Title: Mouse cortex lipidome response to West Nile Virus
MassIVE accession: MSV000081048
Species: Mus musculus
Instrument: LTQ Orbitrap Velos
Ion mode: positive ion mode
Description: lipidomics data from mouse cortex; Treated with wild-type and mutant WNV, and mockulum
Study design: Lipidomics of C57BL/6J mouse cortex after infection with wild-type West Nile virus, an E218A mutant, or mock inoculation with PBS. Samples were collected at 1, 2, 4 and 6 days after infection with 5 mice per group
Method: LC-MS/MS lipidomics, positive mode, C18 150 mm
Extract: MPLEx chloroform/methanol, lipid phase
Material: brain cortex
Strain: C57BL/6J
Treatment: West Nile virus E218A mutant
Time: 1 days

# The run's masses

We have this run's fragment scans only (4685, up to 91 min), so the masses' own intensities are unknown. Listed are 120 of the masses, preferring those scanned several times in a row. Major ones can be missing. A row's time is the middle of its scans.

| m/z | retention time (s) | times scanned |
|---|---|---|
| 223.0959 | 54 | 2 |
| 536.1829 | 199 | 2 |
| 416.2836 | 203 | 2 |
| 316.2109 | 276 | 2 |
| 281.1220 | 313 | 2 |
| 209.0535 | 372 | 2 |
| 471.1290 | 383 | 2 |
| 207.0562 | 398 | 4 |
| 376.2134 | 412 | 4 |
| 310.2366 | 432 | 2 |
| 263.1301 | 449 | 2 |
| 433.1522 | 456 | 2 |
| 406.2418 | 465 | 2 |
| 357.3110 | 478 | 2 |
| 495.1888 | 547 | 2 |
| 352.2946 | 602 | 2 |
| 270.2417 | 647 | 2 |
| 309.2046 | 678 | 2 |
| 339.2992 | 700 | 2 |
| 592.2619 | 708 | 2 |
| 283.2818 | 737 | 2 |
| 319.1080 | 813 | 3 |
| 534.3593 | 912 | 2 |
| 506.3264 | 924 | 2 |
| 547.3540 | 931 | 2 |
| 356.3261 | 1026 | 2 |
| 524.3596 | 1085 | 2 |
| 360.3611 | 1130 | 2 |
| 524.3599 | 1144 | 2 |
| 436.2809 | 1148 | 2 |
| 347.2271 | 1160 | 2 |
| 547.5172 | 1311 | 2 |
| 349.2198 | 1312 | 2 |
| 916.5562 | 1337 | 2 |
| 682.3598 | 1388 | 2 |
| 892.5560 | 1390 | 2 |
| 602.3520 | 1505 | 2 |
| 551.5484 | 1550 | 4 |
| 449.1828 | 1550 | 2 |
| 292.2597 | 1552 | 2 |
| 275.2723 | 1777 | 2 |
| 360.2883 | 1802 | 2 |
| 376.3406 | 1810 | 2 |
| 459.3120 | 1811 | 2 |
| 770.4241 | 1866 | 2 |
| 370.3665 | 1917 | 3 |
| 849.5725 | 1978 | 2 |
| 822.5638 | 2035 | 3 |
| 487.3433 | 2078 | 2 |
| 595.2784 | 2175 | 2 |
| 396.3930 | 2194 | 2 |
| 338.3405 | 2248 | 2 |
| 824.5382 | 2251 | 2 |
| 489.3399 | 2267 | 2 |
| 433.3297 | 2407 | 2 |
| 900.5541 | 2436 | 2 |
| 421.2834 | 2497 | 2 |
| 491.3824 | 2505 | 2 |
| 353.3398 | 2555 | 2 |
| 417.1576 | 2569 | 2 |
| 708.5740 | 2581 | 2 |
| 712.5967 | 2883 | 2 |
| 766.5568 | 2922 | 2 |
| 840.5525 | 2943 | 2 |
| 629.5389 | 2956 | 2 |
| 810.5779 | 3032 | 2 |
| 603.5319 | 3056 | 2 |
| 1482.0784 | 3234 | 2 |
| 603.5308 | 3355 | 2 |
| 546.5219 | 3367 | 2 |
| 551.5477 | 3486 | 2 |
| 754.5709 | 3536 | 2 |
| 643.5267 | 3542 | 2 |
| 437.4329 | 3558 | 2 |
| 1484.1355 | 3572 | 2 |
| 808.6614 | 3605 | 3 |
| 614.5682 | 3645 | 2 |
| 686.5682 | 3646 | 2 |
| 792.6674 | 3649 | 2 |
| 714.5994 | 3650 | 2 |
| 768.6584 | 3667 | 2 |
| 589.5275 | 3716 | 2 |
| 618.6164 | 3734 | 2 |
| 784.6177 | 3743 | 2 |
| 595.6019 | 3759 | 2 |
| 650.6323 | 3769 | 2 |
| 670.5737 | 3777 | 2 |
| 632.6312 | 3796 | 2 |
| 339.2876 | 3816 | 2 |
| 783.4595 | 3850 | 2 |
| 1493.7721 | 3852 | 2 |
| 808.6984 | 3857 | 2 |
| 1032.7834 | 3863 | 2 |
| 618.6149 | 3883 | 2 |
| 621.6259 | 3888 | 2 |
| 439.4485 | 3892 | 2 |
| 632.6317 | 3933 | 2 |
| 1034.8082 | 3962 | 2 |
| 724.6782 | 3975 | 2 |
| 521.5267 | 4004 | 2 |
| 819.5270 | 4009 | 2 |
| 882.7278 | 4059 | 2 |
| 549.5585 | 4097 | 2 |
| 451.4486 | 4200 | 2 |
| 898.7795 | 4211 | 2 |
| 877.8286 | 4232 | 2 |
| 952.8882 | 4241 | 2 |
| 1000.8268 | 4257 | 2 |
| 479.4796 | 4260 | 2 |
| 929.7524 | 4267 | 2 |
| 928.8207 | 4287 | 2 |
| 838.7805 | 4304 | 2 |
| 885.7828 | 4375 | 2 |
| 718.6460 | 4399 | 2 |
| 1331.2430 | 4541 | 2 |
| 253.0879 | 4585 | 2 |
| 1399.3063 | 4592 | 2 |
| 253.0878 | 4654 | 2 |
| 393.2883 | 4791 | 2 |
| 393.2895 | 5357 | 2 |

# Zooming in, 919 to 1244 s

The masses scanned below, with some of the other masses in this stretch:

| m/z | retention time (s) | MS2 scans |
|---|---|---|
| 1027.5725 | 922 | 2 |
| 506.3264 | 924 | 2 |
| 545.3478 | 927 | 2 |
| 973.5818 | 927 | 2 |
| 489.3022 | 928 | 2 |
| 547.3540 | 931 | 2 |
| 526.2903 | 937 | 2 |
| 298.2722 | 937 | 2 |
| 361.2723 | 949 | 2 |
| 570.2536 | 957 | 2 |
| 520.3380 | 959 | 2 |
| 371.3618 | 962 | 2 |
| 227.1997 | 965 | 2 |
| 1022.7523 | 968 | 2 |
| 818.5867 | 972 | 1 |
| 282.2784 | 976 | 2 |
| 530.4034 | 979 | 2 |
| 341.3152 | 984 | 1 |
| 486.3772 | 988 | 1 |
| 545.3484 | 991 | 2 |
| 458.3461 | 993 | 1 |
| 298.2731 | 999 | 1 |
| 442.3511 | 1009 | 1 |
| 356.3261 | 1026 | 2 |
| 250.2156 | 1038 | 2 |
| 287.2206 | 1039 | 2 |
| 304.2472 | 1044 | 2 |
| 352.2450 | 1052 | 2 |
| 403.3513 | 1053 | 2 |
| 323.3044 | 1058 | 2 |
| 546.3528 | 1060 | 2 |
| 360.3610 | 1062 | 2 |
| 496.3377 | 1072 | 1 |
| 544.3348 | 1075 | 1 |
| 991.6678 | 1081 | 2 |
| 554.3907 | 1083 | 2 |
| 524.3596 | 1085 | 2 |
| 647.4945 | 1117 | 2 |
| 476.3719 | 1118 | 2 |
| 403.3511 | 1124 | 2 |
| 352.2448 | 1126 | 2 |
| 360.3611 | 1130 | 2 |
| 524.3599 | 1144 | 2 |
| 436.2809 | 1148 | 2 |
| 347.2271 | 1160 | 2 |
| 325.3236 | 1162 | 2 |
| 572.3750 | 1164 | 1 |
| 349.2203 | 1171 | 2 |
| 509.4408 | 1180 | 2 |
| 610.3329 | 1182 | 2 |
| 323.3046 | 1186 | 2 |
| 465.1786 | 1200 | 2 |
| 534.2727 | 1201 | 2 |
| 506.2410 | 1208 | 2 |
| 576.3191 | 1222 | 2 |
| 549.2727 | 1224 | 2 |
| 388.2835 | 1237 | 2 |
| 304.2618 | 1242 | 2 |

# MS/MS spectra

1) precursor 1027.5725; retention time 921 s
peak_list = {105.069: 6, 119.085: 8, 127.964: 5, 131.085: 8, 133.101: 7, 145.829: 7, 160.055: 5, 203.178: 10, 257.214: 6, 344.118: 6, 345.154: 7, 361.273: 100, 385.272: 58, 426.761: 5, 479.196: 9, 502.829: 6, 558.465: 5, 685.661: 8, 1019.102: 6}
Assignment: By mass alone: 133.101 C10H13+, 131.085 C10H11+, 119.085 C9H11+, 105.069 C8H9+.

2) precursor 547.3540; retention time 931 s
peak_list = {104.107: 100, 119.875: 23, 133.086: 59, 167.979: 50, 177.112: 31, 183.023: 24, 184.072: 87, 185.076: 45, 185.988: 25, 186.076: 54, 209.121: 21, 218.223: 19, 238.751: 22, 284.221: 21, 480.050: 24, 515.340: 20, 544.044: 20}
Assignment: By mass alone: 133.086 C6H13O3+, 104.107 C5H14NO+. Possible markers: 133.086 (polyethylene glycol unit), 104.107 (choline).

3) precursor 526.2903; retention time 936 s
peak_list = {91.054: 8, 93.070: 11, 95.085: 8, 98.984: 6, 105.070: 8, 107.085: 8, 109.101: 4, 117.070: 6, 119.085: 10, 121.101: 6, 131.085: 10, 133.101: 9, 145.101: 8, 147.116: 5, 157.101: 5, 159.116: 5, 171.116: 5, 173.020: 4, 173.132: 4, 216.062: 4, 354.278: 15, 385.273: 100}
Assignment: LPE 22:6, C27H44NO7P, [M+H]+; lysophosphatidylethanolamine by its class-specific fragments.
Annotated peaks: 91.054: C7H7+ | 93.070: C7H9+ | 95.085: C7H11+ | 98.984: H4O4P+ | 105.070: C8H9+ | 107.085: C8H11+ | 109.101: C8H13+ | 117.070: C9H9+ | 119.085: C9H11+ | 121.101: C9H13+ | 131.085: C10H11+ | 133.101: C10H13+ | 145.101: C11H13+ | 147.116: C11H15+ | 157.101: C12H13+ | 159.116: C12H15+ | 171.116: C13H15+ | 173.020: C3H10O6P+ | 173.132: C13H17+ | 216.062: C5H15NO6P+ | 354.278: C24H36NO+ (loss of C3H9O6P) | 385.273: C25H37O3+ (loss of C2H8NO4P)

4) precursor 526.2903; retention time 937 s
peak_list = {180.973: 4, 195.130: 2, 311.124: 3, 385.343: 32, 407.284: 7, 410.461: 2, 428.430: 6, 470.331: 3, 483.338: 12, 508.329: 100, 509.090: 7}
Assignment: The ion is C27H45NO7P+. A better scan would help confirm this. Much of the strong signal is not assigned to this ion.

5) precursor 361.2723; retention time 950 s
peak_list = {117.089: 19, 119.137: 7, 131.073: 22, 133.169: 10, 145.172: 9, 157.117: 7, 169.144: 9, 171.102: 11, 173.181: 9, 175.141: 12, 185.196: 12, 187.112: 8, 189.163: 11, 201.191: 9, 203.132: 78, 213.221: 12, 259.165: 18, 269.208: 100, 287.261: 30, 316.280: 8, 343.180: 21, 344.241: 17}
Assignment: Best ion formula, uncertain: C23H37O3+.

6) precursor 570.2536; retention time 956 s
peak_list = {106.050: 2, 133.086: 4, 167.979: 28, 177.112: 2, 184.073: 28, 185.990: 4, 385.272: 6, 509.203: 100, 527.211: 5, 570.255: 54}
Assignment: No annotation.

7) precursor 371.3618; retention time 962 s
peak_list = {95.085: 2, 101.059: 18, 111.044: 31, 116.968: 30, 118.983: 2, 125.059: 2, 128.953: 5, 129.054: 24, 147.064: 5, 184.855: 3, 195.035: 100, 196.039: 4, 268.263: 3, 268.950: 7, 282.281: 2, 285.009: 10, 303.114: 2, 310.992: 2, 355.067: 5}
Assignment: By mass alone: 129.054 C6H9O3+, 111.044 C6H7O2+, 101.059 C5H9O2+.

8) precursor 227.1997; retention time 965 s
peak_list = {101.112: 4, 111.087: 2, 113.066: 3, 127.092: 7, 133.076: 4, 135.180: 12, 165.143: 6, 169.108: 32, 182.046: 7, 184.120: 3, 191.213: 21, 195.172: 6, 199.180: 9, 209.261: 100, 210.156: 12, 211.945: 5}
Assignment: The ion is C14H27O2+. A better scan would help confirm this. Much of the strong signal is not assigned to this ion.

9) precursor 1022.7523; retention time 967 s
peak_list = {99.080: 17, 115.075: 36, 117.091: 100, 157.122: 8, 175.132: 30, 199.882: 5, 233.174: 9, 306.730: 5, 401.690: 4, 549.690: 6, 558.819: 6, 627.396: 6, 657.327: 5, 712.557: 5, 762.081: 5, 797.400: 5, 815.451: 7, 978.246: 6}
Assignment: [M+NH4]+ of C51H104O18; best candidate, uncertain: CC(O)COC(C)COC(C)COC(C)COC(C)COC(C)COC(C)COC(C)COC(C)COC(C)COC(C)COC(C)COC(C)COC(C)COC(C)COC(C)COC(C)CO.
Annotated peaks: 99.080: C6H11O+ | 115.075: C6H11O2+ | 117.091: C6H13O2+ | 157.122: C9H17O2+ | 175.132: C9H19O3+ | 233.174: C12H25O4+ | 712.557: C37H78NO11+
Ranked candidates for C51H104O18 [M+NH4]+: CC(O)COC(C)COC(C)COC(C)COC(C)COC(C)COC(C)COC(C)COC(C)COC(C)COC(C)COC(C)COC(C)COC(C)COC(C)COC(C)COC(C)CO (57%) | not listed (43%)

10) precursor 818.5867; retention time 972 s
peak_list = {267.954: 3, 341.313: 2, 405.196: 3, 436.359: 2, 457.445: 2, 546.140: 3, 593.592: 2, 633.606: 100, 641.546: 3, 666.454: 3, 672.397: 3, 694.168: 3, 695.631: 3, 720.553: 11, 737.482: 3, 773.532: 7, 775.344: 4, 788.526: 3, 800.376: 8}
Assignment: Best ion formula, uncertain: C44H85NO10P+.
Annotated peaks: 720.553: C39H79NO8P+ (loss of C5H6O2) | 773.532: C42H78O10P+ (loss of C2H7N)

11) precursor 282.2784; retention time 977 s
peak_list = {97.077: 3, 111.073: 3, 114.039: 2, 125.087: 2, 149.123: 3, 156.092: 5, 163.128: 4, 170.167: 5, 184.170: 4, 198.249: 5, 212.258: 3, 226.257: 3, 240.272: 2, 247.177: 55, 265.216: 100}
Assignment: The ion is C18H36NO+. A better scan would help confirm this. Much of the strong signal is not assigned to this ion.

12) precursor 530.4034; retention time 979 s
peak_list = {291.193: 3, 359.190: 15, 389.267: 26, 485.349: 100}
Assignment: Best ion formula, uncertain: C29H56NO7+. A better scan would help confirm this.

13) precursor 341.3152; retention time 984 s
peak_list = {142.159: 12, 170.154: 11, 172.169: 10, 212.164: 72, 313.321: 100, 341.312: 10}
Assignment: C20H41N2O2+; most likely C20H40N2O2 as [M+H]+. No structure assigned.
Annotated peaks: 142.159: C9H20N+ (loss of C11H21NO2) | 170.154: C10H20NO+ (loss of C10H21NO) | 172.169: C10H22NO+ (loss of C10H19NO) | 212.164: C12H22NO2+ (loss of C8H19N) | 313.321: C19H41N2O+ (loss of CO) | 341.312: C20H41N2O2+ precursor

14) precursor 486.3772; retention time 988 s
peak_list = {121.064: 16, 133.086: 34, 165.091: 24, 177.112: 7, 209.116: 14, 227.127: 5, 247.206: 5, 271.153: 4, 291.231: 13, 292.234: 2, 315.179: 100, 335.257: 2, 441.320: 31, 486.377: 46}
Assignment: C27H52NO6+; most likely C27H48O6 as [M+NH4]+. No structure assigned.
Annotated peaks: 121.064: C8H9O+ | 165.091: C10H13O2+ | 209.116: C12H17O3+ | 227.127: C12H19O4+ | 247.206: C17H27O+ | 315.179: C16H27O6+ (loss of C11H25N) | 441.320: C25H45O6+ (loss of C2H7N) | 486.377: C27H52NO6+ precursor

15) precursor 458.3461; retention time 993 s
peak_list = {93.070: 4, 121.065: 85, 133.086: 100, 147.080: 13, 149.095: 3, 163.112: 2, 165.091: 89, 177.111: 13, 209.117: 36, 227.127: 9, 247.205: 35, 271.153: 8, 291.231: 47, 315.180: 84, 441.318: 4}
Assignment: C25H48NO6+; most likely C25H44O6 as [M+NH4]+. No structure assigned.
Annotated peaks: 121.065: C8H9O+ | 147.080: C10H11O+ | 165.091: C10H13O2+ | 209.117: C12H17O3+ | 227.127: C12H19O4+ | 247.205: C17H27O+ | 271.153: C14H23O5+ (loss of C11H25NO) | 315.180: C16H27O6+ (loss of C9H21N) | 441.318: C25H45O6+ (loss of NH3)
Ranked candidates for C25H44O6 [M+NH4]+: CCCCCCC(C)(C)c1ccc(OCCOCCOCCOCCOCCO)cc1 (43%) | CCCCCCCCCc1ccc(OCCOCCOCCOCCOCCO)cc1 (11%) | CCCCCC(C)(CC)c1ccc(OCCOCCOCCOCCOCCO)cc1 (4%) | CCC(C)CCC(CC)c1ccc(OCCOCCOCCOCCOCCO)cc1 (4%) | not listed (38%)

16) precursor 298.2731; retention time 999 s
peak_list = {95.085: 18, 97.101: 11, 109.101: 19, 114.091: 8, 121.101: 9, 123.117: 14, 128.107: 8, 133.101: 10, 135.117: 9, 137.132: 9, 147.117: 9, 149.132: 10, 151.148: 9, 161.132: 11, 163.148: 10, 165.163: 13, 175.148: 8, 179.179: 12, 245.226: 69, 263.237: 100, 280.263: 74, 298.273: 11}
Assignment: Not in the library, but it fragments like FA 18:2 offset by +17.0265 = +H3N. (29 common, 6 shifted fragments) That gives C18H36NO2+. Treat the relationship as a lead only.
Annotated peaks: 95.085: C7H11+ | 97.101: C7H13+ | 109.101: C8H13+ (loss of C10H23NO2) | 121.101: C9H13+ | 123.117: C9H15+ (loss of C9H21NO2) | 128.107: C7H14NO+ (loss of C11H22O) | 133.101: C10H13+ | 135.117: C10H15+ | 137.132: C10H17+ (loss of C8H19NO2) | 147.117: C11H15+ | 149.132: C11H17+ | 151.148: C11H19+ (loss of C7H17NO2) | 161.132: C12H17+ | 163.148: C12H19+ | 165.163: C12H21+ (loss of C6H15NO2) | 179.179: C13H23+ (loss of C5H13NO2) | 245.226: C18H29+ (loss of 2 H2O + NH3) | 263.237: C18H31O+ (loss of H2O + NH3) | 280.263: C18H34NO+ (loss of H2O) | 298.273: C18H36NO2+ precursor

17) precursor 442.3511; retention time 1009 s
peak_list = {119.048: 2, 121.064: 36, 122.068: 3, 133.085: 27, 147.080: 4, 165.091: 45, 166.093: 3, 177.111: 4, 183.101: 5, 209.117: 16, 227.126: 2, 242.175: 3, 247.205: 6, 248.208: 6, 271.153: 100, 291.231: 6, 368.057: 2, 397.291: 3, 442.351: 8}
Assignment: The ion is C25H48NO5+.
Annotated peaks: 121.064: C8H9O+ | 165.091: C10H13O2+ | 183.101: C10H15O3+ | 209.117: C12H17O3+ | 271.153: C14H23O5+ (loss of C11H25N) | 442.351: C25H48NO5+ precursor

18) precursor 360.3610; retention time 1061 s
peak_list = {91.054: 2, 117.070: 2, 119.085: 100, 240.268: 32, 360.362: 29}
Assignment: The ion is C25H46N+. Class: Benzene and substituted derivatives.
Annotated peaks: 119.085: C9H11+ | 240.268: C16H34N+ (loss of C9H12) | 360.362: C25H46N+ precursor

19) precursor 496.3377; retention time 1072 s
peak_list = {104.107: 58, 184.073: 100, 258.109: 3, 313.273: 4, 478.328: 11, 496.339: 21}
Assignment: Lipid: LPC 16:0 (C24H50NO7P, [M+H]+).
Annotated peaks: 104.107: C5H14NO+ | 184.073: C5H15NO4P+ | 478.328: C24H49NO6P+ (loss of H2O) | 496.339: C24H51NO7P+ precursor

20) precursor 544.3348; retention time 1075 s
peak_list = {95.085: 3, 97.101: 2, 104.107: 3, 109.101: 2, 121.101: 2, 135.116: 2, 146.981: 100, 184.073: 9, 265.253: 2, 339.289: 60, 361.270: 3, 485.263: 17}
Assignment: C26H52NNaO7P+; most likely C26H52NO7P as [M+Na]+. No structure assigned. Class: Glycerophospholipids.
Annotated peaks: 146.981: C2H5NaO4P+ | 339.289: C21H39O3+ | 485.263: C23H43NaO7P+ (loss of C3H9N)

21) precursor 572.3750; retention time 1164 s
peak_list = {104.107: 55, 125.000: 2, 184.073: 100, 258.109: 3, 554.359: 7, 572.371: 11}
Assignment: By mass alone: 104.107 C5H14NO+. Possible markers: 104.107 (choline). Formula candidates: C28H55NNaO9+, score 0.10.

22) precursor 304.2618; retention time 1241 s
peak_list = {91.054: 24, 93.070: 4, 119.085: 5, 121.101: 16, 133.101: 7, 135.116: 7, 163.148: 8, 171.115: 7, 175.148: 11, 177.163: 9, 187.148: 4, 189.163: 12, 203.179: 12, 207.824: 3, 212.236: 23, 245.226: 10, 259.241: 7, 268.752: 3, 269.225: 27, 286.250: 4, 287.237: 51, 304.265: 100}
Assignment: Level 3: C20H33NO | [M+H]+ | FA 20:4 amide or isomer.
Annotated peaks: 91.054: C7H7+ | 93.070: C7H9+ | 119.085: C9H11+ (loss of C11H23NO) | 121.101: C9H13+ (loss of C11H21NO) | 133.101: C10H13+ (loss of C10H21NO) | 135.116: C10H15+ (loss of C10H19NO) | 163.148: C12H19+ (loss of C8H15NO) | 175.148: C13H19+ (loss of C7H15NO) | 177.163: C13H21+ (loss of C7H13NO) | 187.148: C14H19+ (loss of C6H15NO) | 189.163: C14H21+ (loss of C6H13NO) | 203.179: C15H23+ (loss of C5H11NO) | 245.226: C18H29+ (loss of C2H5NO) | 259.241: C19H31+ (loss of CH3NO) | 269.225: C20H29+ (loss of H2O + NH3) | 287.237: C20H31O+ (loss of NH3) | 304.265: C20H34NO+ precursor

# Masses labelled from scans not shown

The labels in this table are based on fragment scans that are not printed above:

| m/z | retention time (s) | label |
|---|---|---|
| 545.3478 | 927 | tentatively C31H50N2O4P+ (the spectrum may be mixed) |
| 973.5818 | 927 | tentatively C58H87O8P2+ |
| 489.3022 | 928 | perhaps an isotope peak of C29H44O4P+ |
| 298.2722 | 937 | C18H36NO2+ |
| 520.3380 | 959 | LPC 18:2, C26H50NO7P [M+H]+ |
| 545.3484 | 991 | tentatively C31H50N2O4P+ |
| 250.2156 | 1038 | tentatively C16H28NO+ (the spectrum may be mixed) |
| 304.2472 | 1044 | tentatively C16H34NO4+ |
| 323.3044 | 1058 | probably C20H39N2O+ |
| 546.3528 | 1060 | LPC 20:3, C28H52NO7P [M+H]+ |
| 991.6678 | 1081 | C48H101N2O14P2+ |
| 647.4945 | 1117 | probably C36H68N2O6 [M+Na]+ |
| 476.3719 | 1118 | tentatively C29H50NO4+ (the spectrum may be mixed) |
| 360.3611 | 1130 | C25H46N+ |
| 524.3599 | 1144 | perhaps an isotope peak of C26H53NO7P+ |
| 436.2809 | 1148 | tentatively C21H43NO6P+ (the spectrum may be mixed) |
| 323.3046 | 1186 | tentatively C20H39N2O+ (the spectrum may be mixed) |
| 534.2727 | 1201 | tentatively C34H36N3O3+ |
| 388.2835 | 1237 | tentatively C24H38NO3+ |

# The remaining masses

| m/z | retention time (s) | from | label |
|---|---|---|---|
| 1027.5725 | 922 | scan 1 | unlabelled |
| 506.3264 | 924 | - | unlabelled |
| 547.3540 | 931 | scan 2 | unlabelled |
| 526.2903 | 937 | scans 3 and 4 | LPE 22:6, C27H44NO7P [M+H]+ |
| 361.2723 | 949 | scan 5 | tentatively C23H37O3+ |
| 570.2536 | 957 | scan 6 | unlabelled |
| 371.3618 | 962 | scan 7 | unlabelled |
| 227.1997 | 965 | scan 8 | probably C14H27O2+ (the spectrum may be mixed) |
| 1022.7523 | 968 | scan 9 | tentatively CC(O)COC(C)COC(C)COC(C)COC(C)COC(C)COC(C)COC(C)COC(C)COC(C)COC(C)COC(C)COC(C)COC(C)COC(C)COC(C)COC(C)CO, C51H104O18 [M+NH4]+, usually a lab contaminant |
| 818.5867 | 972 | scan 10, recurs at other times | tentatively C44H85NO10P+ (perhaps background, or a peak's tail) |
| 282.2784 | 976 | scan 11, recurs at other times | probably C18H36NO+ (the spectrum may be mixed) (perhaps background, or a peak's tail) |
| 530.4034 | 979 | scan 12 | tentatively C29H56NO7+ |
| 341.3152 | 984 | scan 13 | probably C20H40N2O2 [M+H]+ |
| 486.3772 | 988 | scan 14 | probably C27H48O6 [M+NH4]+ |
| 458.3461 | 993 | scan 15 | probably C25H44O6 [M+NH4]+ |
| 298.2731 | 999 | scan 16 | C18H36NO2+ |
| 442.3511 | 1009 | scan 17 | C25H48NO5+ |
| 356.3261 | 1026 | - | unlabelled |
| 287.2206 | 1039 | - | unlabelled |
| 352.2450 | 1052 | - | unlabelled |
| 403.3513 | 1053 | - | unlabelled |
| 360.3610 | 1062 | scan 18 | C25H46N+ |
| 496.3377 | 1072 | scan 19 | LPC 16:0, C24H50NO7P [M+H]+ |
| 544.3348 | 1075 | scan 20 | probably C26H52NO7P [M+Na]+ |
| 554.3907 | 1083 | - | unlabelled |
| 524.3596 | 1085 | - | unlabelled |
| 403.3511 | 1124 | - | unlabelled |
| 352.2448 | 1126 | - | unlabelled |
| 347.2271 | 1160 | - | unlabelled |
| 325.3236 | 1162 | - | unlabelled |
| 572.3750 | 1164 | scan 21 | unlabelled |
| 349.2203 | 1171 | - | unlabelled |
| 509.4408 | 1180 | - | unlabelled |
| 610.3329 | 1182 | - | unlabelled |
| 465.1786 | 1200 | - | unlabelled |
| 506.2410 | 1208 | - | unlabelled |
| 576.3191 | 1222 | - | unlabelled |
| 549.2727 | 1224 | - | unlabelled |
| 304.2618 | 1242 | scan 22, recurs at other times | tentatively FA 20:4 amide or an isomer, C20H33NO [M+H]+ (perhaps background, or a peak's tail) |